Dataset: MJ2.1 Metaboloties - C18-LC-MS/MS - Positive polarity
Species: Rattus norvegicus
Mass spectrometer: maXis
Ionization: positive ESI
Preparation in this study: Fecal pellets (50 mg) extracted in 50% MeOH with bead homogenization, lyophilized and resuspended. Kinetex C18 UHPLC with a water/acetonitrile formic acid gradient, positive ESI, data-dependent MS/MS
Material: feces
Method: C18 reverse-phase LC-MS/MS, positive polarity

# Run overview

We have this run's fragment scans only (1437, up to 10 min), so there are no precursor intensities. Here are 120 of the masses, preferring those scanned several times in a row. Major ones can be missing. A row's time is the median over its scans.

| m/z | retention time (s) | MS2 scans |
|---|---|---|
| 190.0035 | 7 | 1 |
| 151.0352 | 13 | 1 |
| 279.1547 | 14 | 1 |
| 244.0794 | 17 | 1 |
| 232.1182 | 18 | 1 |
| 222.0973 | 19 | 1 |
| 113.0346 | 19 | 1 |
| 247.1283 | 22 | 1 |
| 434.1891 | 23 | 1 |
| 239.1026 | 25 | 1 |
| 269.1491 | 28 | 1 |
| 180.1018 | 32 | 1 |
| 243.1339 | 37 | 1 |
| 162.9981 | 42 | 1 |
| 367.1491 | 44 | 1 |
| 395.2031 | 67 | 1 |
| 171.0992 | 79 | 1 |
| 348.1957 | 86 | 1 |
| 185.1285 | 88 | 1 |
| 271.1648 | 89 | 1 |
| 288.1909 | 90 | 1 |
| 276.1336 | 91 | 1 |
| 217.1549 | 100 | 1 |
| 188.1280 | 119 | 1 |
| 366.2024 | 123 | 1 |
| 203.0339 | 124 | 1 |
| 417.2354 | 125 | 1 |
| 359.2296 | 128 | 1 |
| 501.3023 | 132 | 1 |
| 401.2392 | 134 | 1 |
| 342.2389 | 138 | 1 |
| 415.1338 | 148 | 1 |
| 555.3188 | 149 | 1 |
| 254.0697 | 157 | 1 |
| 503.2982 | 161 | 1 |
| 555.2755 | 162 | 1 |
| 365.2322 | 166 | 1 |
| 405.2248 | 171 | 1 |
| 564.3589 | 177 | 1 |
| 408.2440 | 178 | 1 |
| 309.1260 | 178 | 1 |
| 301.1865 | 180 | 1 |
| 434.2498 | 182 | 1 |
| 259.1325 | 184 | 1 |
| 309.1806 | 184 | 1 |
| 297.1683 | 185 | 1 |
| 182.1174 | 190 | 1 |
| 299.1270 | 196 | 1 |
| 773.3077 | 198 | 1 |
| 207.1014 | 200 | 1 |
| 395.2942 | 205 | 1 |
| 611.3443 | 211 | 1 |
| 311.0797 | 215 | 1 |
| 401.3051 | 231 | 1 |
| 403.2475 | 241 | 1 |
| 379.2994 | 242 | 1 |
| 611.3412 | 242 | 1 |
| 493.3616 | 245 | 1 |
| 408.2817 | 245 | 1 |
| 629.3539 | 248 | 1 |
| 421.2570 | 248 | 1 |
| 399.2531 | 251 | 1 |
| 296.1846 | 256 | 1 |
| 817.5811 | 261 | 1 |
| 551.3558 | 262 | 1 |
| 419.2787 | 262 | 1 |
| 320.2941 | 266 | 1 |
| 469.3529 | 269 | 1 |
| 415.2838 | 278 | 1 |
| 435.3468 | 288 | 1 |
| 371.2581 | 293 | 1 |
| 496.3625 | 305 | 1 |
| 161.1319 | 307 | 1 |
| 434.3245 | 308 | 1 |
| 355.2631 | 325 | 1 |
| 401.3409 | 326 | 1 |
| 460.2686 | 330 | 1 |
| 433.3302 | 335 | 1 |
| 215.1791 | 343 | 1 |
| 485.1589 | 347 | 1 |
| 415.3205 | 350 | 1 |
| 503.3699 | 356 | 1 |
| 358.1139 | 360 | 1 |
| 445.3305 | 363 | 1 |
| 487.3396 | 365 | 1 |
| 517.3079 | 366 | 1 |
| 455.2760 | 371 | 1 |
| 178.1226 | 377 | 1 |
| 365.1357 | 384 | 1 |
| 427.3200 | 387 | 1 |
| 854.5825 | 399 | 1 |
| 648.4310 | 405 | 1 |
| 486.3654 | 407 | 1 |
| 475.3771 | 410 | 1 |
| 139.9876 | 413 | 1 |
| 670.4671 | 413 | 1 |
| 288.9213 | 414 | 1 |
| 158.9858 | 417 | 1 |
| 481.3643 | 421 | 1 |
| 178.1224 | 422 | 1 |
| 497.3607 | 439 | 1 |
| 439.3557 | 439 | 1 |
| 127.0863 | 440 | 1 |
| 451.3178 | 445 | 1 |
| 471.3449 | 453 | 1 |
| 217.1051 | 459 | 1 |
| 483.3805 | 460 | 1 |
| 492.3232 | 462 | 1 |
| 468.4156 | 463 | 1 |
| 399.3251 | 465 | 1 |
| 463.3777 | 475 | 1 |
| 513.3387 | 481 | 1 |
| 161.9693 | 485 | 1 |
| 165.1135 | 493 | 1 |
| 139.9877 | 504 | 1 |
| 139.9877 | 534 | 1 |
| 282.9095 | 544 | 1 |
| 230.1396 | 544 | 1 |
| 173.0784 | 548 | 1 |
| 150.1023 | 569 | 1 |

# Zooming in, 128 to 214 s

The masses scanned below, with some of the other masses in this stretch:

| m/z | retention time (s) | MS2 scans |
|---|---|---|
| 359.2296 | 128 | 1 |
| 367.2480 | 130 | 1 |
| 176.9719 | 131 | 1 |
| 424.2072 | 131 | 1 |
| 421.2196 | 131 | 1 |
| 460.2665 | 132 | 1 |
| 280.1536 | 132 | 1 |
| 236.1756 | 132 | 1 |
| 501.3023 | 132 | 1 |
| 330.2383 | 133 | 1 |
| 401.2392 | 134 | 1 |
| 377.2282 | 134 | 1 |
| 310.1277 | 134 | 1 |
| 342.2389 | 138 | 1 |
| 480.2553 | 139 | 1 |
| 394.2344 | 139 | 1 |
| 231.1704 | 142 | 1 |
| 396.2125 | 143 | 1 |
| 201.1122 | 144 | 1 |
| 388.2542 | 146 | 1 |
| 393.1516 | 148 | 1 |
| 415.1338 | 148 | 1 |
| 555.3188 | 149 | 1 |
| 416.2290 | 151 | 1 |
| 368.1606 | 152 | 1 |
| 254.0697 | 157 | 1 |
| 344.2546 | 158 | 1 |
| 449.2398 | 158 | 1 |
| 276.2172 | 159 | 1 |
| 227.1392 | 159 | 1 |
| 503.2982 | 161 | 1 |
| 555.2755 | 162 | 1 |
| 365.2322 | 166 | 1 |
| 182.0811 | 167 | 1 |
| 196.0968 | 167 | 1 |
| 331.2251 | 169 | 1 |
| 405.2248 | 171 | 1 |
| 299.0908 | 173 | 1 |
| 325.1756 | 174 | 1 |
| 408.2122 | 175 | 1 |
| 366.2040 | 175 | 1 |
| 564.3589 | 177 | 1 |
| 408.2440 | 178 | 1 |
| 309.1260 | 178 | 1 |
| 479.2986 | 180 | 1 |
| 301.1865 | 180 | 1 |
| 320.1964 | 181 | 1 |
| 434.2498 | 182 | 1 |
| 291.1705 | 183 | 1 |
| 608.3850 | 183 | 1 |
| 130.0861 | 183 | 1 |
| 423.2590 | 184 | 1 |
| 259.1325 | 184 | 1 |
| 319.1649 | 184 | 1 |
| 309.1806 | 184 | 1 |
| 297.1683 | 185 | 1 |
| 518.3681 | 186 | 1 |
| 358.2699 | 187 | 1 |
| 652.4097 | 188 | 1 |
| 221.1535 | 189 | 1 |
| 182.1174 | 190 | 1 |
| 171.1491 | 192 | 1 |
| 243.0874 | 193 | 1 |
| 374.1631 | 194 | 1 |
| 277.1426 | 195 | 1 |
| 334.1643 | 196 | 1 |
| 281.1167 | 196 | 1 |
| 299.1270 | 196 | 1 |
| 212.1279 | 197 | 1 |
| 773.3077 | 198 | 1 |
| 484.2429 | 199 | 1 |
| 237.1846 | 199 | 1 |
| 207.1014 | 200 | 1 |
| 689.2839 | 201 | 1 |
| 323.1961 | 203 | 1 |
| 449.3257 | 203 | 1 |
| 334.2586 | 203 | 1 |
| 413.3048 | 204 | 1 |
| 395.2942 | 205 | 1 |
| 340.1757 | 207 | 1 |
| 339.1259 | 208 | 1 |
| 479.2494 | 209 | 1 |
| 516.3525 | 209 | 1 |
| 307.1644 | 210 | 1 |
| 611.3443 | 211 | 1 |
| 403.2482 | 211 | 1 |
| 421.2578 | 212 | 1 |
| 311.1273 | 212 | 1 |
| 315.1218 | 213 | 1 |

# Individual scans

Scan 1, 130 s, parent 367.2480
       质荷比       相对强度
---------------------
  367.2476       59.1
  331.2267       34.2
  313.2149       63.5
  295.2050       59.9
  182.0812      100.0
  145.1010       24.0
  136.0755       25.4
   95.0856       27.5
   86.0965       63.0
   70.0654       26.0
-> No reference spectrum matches. No confident formula. Neutral losses: 2 H2O to 331.2267. Small ions: 145.1010 C11H13+, 95.0856 C7H11+, 86.0965 C5H12N+, 70.0654 C4H8N+. Commonly read as 86.0965 (leucine or isoleucine immonium), 70.0654 (proline immonium), though other structures fit.

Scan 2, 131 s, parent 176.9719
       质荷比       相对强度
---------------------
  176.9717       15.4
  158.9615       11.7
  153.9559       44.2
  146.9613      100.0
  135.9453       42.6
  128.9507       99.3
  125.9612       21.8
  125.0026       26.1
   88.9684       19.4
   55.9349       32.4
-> Reads as inorganic or metal-containing ion.

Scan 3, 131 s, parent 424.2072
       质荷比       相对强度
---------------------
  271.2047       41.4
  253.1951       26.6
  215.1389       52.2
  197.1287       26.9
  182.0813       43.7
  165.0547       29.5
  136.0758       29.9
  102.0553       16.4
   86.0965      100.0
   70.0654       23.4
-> [M+H]+ of C20H29N3O7; a weak lead is Glu-Leu-Tyr, CC(C)CC(NC(=O)C(N)CCC(=O)O)C(=O)NC(Cc1ccc(O)cc1)C(=O)O or something close to it. Class: Polypeptides.
Chance of each structure for C20H29N3O7 [M+H]+:
  Glu-Leu-Tyr, CC(C)CC(NC(=O)C(N)CCC(=O)O)C(=O)NC(Cc1ccc(O)cc1)C(=O)O: 0.07
  Leu-Glu-Tyr, CC(C)CC(N)C(=O)NC(CCC(=O)O)C(=O)NC(Cc1ccc(O)cc1)C(=O)O: 0.05
  Glu-Ile-Tyr, CCC(C)C(NC(=O)C(N)CCC(=O)O)C(=O)NC(Cc1ccc(O)cc1)C(=O)O: 0.04
  Ile-Glu-Tyr, CCC(C)C(N)C(=O)NC(CCC(=O)O)C(=O)NC(Cc1ccc(O)cc1)C(=O)O: 0.03
  other: 0.81
Peak formulas, by exact mass:
  271.2047: C19H27O+
  253.1951: C19H25+
  215.1389: C10H19N2O3+
  197.1287: C10H17N2O2+
  182.0813: C9H12NO3+
  165.0547: C9H9O3+
  136.0758: C8H10NO+
  102.0553: C4H8NO2+
  86.0965: C5H12N+
  70.0654: C4H8N+

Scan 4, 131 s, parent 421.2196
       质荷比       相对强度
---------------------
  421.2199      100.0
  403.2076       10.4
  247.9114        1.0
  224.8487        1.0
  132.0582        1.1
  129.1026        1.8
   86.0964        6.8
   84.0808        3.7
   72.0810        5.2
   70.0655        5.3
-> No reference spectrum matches. Formula candidates: C18H33N2O9+, score 0.24; C19H29N6O5+, score 0.11. Small ions: 129.1026 C6H13N2O+, 86.0964 C5H12N+, 84.0808 C5H10N+, 72.0810 C4H10N+, 70.0655 C4H8N+. Commonly read as 86.0964 (leucine or isoleucine immonium), 84.0808 (lysine or pipecolate immonium), 70.0655 (proline immonium), though other structures fit.

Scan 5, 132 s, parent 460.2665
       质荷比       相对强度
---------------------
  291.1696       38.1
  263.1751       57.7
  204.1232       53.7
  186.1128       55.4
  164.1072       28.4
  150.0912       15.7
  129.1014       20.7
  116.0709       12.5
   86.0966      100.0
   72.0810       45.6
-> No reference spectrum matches. No confident formula. Small ions: 164.1072 C10H14NO+, 150.0912 C9H12NO+, 116.0709 C5H10NO2+, 86.0966 C5H12N+, 72.0810 C4H10N+. Commonly read as 86.0966 (leucine or isoleucine immonium), though other structures fit.

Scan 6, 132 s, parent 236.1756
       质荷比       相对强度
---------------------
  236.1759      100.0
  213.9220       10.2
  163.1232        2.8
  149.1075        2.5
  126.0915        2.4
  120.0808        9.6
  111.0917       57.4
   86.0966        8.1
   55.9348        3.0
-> Best ion formula, uncertain: C13H22N3O+.
Peak formulas, by exact mass:
  236.1759: precursor
  163.1232: C10H15N2+
  149.1075: C9H13N2+
  126.0915: C7H12NO+
  120.0808: C8H10N+
  111.0917: C6H11N2+
  86.0966: C5H12N+

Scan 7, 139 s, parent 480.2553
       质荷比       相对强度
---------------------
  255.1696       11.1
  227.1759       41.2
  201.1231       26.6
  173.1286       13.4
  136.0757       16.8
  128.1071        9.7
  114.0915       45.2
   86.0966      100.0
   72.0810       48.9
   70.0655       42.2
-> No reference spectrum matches. Formula candidates: C20H38N3O10+, score 0.35. Small ions: 173.1286 C8H17N2O2+, 136.0757 C8H10NO+, 128.1071 C7H14NO+, 114.0915 C6H12NO+, 86.0966 C5H12N+, 72.0810 C4H10N+, 70.0655 C4H8N+. Commonly read as 136.0757 (tyrosine immonium), 86.0966 (leucine or isoleucine immonium), 70.0655 (proline immonium), though other structures fit.

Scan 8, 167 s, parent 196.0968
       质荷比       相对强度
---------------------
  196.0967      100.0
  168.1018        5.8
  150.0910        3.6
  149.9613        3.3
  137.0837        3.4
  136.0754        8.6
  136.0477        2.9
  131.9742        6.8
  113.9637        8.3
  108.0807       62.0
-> Ion C10H14NO3+, likely [M+H]+ of C10H13NO3; structure open.
Chance of each structure for C10H13NO3 [M+H]+:
  3-(5-formyl-2,4-dimethyl-1H-pyrrol-3-yl)propanoic acid, Cc1[nH]c(C=O)c(C)c1CCC(=O)O: 0.50
  methyl 3-(2-formyl-4-methyl-1H-pyrrol-3-yl)propanoate, COC(=O)CCc1c(C)c[nH]c1C=O: 0.07
  3-(4-ethyl-5-formyl-1H-pyrrol-3-yl)propanoic acid, CCc1c(CCC(=O)O)c[nH]c1C=O: 0.06
  other: 0.37
Peak formulas, by exact mass:
  196.0967: precursor
  168.1018: C9H14NO2+
  150.0910: C9H12NO+
  136.0754: C8H10NO+
  108.0807: C7H10N+

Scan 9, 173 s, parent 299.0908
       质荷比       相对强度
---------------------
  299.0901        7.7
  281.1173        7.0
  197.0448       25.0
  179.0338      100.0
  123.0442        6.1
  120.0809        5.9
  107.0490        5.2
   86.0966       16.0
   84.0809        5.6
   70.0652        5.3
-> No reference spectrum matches. No confident formula. Small ions: 123.0442 C7H7O2+, 120.0809 C8H10N+, 107.0490 C7H7O+, 86.0966 C5H12N+, 84.0809 C5H10N+, 70.0652 C4H8N+. Commonly read as 86.0966 (leucine or isoleucine immonium), though other structures fit.

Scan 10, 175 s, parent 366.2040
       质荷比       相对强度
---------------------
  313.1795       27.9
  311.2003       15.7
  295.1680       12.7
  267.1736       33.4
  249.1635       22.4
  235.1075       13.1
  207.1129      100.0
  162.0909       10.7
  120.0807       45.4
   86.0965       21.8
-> Ion C18H28N3O5+, likely [M+H]+ of C18H27N3O5; structure open. This scan alone may not settle the call.
Chance of each structure for C18H27N3O5 [M+H]+:
  Ser-Phe-Leu, CC(C)CC(NC(=O)C(Cc1ccccc1)NC(=O)C(N)CO)C(=O)O: 0.06
  Ser-Phe-Ile, CCC(C)C(NC(=O)C(Cc1ccccc1)NC(=O)C(N)CO)C(=O)O: 0.05
  other: 0.89
Peak formulas, by exact mass:
  313.1795: C18H23N3O2+•
  295.1680: C18H21N3O+•
  267.1736: C17H21N3+•
  235.1075: C12H15N2O3+
  207.1129: C11H15N2O2+
  162.0909: C10H12NO+
  120.0807: C8H10N+
  86.0965: C5H12N+

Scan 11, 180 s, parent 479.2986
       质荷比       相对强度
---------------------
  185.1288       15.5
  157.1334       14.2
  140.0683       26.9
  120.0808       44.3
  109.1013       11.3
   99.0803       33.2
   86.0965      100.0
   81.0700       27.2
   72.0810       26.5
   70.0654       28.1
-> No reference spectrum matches. No confident formula. Small ions: 120.0808 C8H10N+, 109.1013 C8H13+, 99.0803 C6H11O+, 86.0965 C5H12N+, 81.0700 C6H9+, 72.0810 C4H10N+, 70.0654 C4H8N+. Commonly read as 120.0808 (phenylalanine immonium), 86.0965 (leucine or isoleucine immonium), 70.0654 (proline immonium), though other structures fit.

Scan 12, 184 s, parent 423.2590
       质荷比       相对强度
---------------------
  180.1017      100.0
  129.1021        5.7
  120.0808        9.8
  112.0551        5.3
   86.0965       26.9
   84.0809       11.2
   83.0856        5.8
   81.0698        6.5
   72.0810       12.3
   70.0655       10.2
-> Best ion formula, uncertain: C19H36N4NaO5+. This ion alone may not settle the call.
Peak formulas, by exact mass:
  180.1017: C10H14NO2+
  129.1021: C6H13N2O+
  120.0808: C8H10N+
  86.0965: C5H12N+
  84.0809: C5H10N+
  83.0856: C6H11+
  81.0698: C6H9+
  72.0810: C4H10N+
  70.0655: C4H8N+

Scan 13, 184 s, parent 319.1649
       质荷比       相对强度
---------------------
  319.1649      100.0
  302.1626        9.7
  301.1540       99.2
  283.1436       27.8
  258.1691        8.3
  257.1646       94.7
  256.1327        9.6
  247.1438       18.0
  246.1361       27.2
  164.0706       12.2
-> Ion C17H23N2O4+, likely [M+H]+ of C17H22N2O4; structure open.
Peak formulas, by exact mass:
  319.1649: precursor
  301.1540: C17H21N2O3+
  283.1436: C17H19N2O2+
  257.1646: C16H21N2O+
  256.1327: C16H18NO2+
  247.1438: C14H19N2O2+
  246.1361: C14H18N2O2+•
  164.0706: C9H10NO2+

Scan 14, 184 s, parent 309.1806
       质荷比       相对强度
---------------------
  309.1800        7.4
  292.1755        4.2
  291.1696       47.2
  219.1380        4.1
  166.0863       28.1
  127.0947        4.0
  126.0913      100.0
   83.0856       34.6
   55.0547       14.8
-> Best ion formula, uncertain: C16H25N2O4+. This ion alone may not settle the call.
Peak formulas, by exact mass:
  309.1800: precursor
  291.1696: C16H23N2O3+
  219.1380: C14H19O2+
  166.0863: C9H12NO2+
  126.0913: C7H12NO+
  83.0856: C6H11+
  55.0547: C4H7+

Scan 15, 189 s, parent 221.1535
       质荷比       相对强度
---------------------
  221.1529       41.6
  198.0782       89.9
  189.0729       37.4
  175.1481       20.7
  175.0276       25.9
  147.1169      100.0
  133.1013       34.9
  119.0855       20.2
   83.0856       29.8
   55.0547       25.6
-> Ion formula C14H21O2+; adduct and structure open.
Peak formulas, by exact mass:
  221.1529: precursor
  175.1481: C13H19+
  147.1169: C11H15+
  133.1013: C10H13+
  119.0855: C9H11+
  83.0856: C6H11+
  55.0547: C4H7+

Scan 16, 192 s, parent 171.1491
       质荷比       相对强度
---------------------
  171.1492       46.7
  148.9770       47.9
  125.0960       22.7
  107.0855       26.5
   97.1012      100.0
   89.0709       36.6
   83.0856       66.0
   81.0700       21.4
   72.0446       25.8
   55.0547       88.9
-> Ion formula C9H19N2O+; adduct and structure open.
Peak formulas, by exact mass:
  171.1492: precursor
  125.0960: C8H13O+
  107.0855: C8H11+
  97.1012: C7H13+
  89.0709: C3H9N2O+
  83.0856: C6H11+
  81.0700: C6H9+
  72.0446: C3H6NO+
  55.0547: C4H7+

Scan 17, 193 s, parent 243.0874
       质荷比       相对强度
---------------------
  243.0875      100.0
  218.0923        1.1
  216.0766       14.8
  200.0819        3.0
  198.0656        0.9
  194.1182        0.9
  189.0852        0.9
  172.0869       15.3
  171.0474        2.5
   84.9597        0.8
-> [M+H]+ of lumichrome (C12H10N4O2); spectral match. n1c2cc(C)c(C)cc2nc2nc(O)nc(O)c12.
Peak formulas, by exact mass:
  243.0875: precursor
  216.0766: C11H10N3O2+
  200.0819: C11H10N3O+
  198.0656: C11H8N3O+
  172.0869: C10H10N3+

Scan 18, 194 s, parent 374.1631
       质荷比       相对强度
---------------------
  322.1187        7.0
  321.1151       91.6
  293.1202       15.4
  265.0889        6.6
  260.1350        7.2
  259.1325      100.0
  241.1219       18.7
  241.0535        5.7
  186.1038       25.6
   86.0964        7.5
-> Ion C17H28NO6S+, likely [M+NH4]+ of C17H24O6S; structure open.
Peak formulas, by exact mass:
  321.1151: C17H21O4S+
  293.1202: C16H21O3S+
  265.0889: C14H17O3S+
  259.1325: C16H19O3+
  241.1219: C16H17O2+
  241.0535: C11H13O4S+
  186.1038: C13H14O+•

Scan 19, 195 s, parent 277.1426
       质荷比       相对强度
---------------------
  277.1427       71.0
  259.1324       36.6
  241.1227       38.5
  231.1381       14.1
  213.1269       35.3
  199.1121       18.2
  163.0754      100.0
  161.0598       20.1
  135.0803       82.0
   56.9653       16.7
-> Ion formula C16H21O4+; adduct and structure open.
Peak formulas, by exact mass:
  277.1427: precursor
  259.1324: C16H19O3+
  241.1227: C16H17O2+
  231.1381: C15H19O2+
  213.1269: C15H17O+
  199.1121: C14H15O+
  163.0754: C10H11O2+
  161.0598: C10H9O2+
  135.0803: C9H11O+

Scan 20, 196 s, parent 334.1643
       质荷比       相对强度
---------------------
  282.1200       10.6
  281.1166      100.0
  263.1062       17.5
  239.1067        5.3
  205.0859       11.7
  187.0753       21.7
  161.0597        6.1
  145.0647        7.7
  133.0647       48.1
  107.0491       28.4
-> Ion C18H24NO5+, likely [M+NH4]+ of C18H20O5; structure open.
Peak formulas, by exact mass:
  281.1166: C18H17O3+
  263.1062: C18H15O2+
  239.1067: C16H15O2+
  205.0859: C12H13O3+
  187.0753: C12H11O2+
  161.0597: C10H9O2+
  145.0647: C10H9O+
  133.0647: C9H9O+
  107.0491: C7H7O+

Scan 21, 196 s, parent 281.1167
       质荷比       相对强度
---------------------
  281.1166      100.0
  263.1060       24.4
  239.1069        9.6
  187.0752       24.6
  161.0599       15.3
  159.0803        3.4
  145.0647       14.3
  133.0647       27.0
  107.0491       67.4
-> Appears at about the same time as scan 20, and the two masses fit one molecule, C18H20O5, as [M+NH4]+ there and [M+H-2H2O]+ here. The ion is then C18H17O3+.
Peak formulas, by exact mass:
  281.1166: precursor
  263.1060: C18H15O2+
  239.1069: C16H15O2+
  187.0752: C12H11O2+
  161.0599: C10H9O2+
  159.0803: C11H11O+
  145.0647: C10H9O+
  133.0647: C9H9O+
  107.0491: C7H7O+

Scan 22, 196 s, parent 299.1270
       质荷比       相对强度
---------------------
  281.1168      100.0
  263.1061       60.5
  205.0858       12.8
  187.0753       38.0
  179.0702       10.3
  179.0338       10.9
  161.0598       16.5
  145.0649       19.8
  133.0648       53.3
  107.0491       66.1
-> Comes out with scan 20, and the two masses fit one molecule, C18H20O5, as [M+NH4]+ there and [M+H-H2O]+ here. Going by this scan only: [M+H]+ of Enterolactone (C18H18O4); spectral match. O=C1OCC(Cc2cccc(O)c2)C1Cc1cccc(O)c1.
Peak formulas, by exact mass:
  281.1168: C18H17O3+
  263.1061: C18H15O2+
  205.0858: C12H13O3+
  187.0753: C12H11O2+
  179.0702: C10H11O3+
  161.0598: C10H9O2+
  145.0649: C10H9O+
  133.0648: C9H9O+
  107.0491: C7H7O+ from *Cc1cccc(O)c1

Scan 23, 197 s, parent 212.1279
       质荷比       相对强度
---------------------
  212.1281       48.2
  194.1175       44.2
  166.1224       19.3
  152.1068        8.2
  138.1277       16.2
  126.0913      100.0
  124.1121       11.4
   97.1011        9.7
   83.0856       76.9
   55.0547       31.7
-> Ion formula C11H18NO3+; adduct and structure open.
Peak formulas, by exact mass:
  212.1281: precursor
  194.1175: C11H16NO2+
  166.1224: C10H16NO+
  152.1068: C9H14NO+
  138.1277: C9H16N+
  126.0913: C7H12NO+
  124.1121: C8H14N+
  97.1011: C7H13+
  83.0856: C6H11+
  55.0547: C4H7+

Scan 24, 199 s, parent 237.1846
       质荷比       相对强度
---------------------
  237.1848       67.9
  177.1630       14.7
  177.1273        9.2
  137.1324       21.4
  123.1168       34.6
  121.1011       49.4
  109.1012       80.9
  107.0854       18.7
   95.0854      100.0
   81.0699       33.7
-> Ion formula C15H25O2+; adduct and structure open.
Peak formulas, by exact mass:
  237.1848: precursor
  177.1630: C13H21+
  177.1273: C12H17O+
  137.1324: C10H17+
  123.1168: C9H15+
  121.1011: C9H13+
  109.1012: C8H13+
  107.0854: C8H11+
  95.0854: C7H11+
  81.0699: C6H9+

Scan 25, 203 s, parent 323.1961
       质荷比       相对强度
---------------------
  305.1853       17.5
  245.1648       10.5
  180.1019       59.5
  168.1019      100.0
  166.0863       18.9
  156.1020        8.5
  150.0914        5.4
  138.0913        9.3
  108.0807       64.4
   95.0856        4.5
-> Best ion formula, uncertain: C17H27N2O4+.
Peak formulas, by exact mass:
  305.1853: C17H25N2O3+
  245.1648: C15H21N2O+
  180.1019: C10H14NO2+
  168.1019: C9H14NO2+
  166.0863: C9H12NO2+
  156.1020: C8H14NO2+
  150.0914: C9H12NO+
  138.0913: C8H12NO+
  108.0807: C7H10N+
  95.0856: C7H11+

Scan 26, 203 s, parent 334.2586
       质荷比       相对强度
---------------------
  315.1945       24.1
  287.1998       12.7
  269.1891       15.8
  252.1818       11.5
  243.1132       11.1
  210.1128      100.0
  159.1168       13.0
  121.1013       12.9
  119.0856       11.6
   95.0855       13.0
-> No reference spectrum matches. No confident formula. Small ions: 121.1013 C9H13+, 119.0856 C9H11+, 95.0855 C7H11+.

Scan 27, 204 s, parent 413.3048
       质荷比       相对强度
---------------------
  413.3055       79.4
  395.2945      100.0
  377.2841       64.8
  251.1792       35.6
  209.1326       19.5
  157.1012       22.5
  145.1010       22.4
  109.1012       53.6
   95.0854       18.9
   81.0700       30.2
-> Level 3: related to the [M+H-2H2O]+ ion of 5beta-Bufol, CC(CCCC(C)(O)CO)C1CCC2C3C(O)CC4CC(O)CCC4(C)C3CC(O)C12C, with -H4 (-4.0313 Da). Ion formula C27H41O3+. Treat the relationship as a lead only.
Peak formulas, by exact mass:
  413.3055: precursor
  395.2945: C27H39O2+
  377.2841: C27H37O+
  251.1792: C19H23+
  209.1326: C16H17+
  157.1012: C12H13+
  145.1010: C11H13+
  109.1012: C8H13+
  95.0854: C7H11+

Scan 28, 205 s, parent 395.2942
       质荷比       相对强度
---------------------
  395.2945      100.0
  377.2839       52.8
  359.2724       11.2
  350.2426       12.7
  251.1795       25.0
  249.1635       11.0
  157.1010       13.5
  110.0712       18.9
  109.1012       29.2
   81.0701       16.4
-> The ion is best explained as C27H39O2+.
Peak formulas, by exact mass:
  395.2945: precursor
  377.2839: C27H37O+
  359.2724: C27H35+
  251.1795: C19H23+
  249.1635: C19H21+
  157.1010: C12H13+
  109.1012: C8H13+
  81.0701: C6H9+

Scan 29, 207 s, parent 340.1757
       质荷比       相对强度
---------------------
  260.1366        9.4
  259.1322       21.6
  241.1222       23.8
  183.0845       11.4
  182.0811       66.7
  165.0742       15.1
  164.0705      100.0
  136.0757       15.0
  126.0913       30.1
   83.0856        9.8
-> Best ion formula, uncertain: C17H26NO6+.
Peak formulas, by exact mass:
  259.1322: C16H19O3+
  241.1222: C16H17O2+
  182.0811: C9H12NO3+
  164.0705: C9H10NO2+
  136.0757: C8H10NO+
  126.0913: C7H12NO+
  83.0856: C6H11+

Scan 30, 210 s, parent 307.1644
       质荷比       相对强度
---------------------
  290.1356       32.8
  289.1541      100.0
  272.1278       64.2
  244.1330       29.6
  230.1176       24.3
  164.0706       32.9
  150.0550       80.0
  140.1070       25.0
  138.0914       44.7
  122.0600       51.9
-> Ion formula C16H23N2O4+; adduct and structure open.
Peak formulas, by exact mass:
  289.1541: C16H21N2O3+
  272.1278: C16H18NO3+
  244.1330: C15H18NO2+
  230.1176: C14H16NO2+
  164.0706: C9H10NO2+
  150.0550: C8H8NO2+
  140.1070: C8H14NO+
  138.0914: C8H12NO+
  122.0600: C7H8NO+

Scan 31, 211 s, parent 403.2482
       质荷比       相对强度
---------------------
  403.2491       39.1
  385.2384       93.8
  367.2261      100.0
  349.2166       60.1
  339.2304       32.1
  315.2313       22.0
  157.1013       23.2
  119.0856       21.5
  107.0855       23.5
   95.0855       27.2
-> Ion formula C24H35O5+; adduct and structure open. Class: Steroids and steroid derivatives.
Peak formulas, by exact mass:
  403.2491: precursor
  385.2384: C24H33O4+
  367.2261: C24H31O3+
  349.2166: C24H29O2+
  339.2304: C23H31O2+
  315.2313: C21H31O2+
  157.1013: C12H13+
  119.0856: C9H11+
  107.0855: C8H11+
  95.0855: C7H11+

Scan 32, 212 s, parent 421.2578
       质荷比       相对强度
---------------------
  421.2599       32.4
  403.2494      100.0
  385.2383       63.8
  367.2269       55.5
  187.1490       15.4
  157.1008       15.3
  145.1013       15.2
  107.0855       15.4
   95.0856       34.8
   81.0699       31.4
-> Level 4: C24H37O6+.
Peak formulas, by exact mass:
  421.2599: precursor
  403.2494: C24H35O5+
  385.2383: C24H33O4+
  367.2269: C24H31O3+
  187.1490: C14H19+
  157.1008: C12H13+
  145.1013: C11H13+
  107.0855: C8H11+
  95.0856: C7H11+
  81.0699: C6H9+

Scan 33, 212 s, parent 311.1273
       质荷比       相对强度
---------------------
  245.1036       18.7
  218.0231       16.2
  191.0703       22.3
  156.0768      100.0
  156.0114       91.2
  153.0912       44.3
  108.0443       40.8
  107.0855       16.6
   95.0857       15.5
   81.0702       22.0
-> Best ion formula, uncertain: C19H19O4+. This spectrum alone may not be enough to confirm it.

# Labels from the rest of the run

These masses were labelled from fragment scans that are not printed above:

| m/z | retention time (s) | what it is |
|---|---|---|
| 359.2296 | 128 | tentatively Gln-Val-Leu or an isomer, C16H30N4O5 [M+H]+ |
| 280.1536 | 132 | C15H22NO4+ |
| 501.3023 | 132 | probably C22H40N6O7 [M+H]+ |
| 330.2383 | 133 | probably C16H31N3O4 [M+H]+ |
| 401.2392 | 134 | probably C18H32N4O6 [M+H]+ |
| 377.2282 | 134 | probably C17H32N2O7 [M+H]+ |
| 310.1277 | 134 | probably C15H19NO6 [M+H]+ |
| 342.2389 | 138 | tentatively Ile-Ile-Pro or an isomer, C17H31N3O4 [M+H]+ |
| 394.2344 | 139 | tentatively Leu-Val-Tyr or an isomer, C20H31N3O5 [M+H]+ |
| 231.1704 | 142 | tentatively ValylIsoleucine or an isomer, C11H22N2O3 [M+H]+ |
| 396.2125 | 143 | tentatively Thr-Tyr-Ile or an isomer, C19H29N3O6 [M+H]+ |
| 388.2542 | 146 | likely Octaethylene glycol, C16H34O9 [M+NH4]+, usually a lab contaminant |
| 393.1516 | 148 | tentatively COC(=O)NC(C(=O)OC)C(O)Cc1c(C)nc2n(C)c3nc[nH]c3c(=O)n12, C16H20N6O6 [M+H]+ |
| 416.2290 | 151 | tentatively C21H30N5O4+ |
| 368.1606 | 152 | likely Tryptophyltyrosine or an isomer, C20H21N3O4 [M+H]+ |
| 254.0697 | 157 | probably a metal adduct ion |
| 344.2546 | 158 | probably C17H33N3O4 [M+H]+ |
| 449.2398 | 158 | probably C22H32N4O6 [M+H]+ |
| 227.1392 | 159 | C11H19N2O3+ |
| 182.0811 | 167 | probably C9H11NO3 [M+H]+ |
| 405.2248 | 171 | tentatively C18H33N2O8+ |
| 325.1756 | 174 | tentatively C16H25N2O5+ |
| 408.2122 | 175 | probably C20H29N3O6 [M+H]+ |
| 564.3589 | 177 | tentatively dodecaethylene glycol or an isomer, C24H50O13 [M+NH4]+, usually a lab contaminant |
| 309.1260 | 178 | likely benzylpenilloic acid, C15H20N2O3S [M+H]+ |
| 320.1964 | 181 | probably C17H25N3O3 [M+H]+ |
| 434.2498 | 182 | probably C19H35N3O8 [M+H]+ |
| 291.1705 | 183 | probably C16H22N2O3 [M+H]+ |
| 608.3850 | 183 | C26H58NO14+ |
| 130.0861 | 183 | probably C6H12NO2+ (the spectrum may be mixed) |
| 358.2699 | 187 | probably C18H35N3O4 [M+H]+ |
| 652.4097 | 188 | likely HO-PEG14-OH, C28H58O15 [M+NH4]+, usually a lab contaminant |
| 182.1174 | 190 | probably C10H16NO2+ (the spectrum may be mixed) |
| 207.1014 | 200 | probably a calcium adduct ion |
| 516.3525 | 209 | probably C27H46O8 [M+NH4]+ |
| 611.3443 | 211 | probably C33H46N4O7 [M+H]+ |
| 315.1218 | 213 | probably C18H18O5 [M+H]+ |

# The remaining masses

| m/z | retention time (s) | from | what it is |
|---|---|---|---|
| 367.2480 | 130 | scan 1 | unassigned |
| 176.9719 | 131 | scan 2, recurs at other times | probably an inorganic or metal-containing ion (perhaps background, or a peak's tail) |
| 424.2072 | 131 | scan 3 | tentatively Glu-Leu-Tyr or an isomer, C20H29N3O7 [M+H]+ |
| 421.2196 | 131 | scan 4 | unassigned |
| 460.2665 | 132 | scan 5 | unassigned |
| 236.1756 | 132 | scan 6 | tentatively C13H22N3O+ |
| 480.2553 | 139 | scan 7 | unassigned |
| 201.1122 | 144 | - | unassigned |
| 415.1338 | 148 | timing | probably [M+Na]+ of the molecule that gives 393.1516 (C16H20N6O6) |
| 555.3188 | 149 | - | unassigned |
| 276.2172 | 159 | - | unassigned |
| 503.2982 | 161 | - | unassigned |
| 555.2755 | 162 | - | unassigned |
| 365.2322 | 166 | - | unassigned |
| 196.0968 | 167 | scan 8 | probably C10H13NO3 [M+H]+ |
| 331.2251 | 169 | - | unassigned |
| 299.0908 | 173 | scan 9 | unassigned |
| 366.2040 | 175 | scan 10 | probably C18H27N3O5 [M+H]+ |
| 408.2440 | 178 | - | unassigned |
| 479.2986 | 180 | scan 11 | unassigned |
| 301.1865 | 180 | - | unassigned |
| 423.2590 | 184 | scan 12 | tentatively C19H36N4NaO5+ |
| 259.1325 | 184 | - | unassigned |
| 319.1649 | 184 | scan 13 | probably C17H22N2O4 [M+H]+ |
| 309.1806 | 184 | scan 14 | tentatively C16H25N2O4+ |
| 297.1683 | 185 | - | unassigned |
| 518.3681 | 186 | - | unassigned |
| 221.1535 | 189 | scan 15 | C14H21O2+ |
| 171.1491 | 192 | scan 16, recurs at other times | C9H19N2O+ (perhaps background, or a peak's tail) |
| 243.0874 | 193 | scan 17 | putatively lumichrome, C12H10N4O2 [M+H]+ |
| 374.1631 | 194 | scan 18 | probably C17H24O6S [M+NH4]+ |
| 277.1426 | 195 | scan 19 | C16H21O4+ |
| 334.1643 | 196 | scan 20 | probably C18H20O5 [M+NH4]+ |
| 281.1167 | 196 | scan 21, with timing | probably [M+H-H2O]+ of the molecule that gives 299.1270 (putatively Enterolactone) |
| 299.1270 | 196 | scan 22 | putatively Enterolactone, C18H18O4 [M+H]+ |
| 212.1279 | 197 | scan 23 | C11H18NO3+ |
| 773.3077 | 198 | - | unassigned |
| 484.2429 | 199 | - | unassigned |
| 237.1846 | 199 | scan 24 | C15H25O2+ |
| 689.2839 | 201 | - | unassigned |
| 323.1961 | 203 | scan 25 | tentatively C17H27N2O4+ |
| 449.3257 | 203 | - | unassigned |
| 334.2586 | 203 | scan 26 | unassigned |
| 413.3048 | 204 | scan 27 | C27H41O3+ |
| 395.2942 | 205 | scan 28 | C27H39O2+ |
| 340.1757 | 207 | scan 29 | tentatively C17H26NO6+ |
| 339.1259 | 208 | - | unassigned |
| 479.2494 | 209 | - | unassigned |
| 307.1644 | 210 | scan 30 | C16H23N2O4+ |
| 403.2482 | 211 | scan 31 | C24H35O5+ |
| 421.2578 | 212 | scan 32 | C24H37O6+ |
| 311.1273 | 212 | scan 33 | tentatively C19H19O4+ |

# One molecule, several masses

- At 148 s, 2 masses probably come from one molecule, tentatively COC(=O)NC(C(=O)OC)C(O)Cc1c(C)nc2n(C)c3nc[nH]c3c(=O)n12 (C16H20N6O6): 393.1516 [M+H]+ and 415.1338 [M+Na]+.
- At 196 s, 2 masses probably come from one molecule, putatively Enterolactone (C18H18O4): 299.1270 [M+H]+ and 281.1167 [M+H-H2O]+.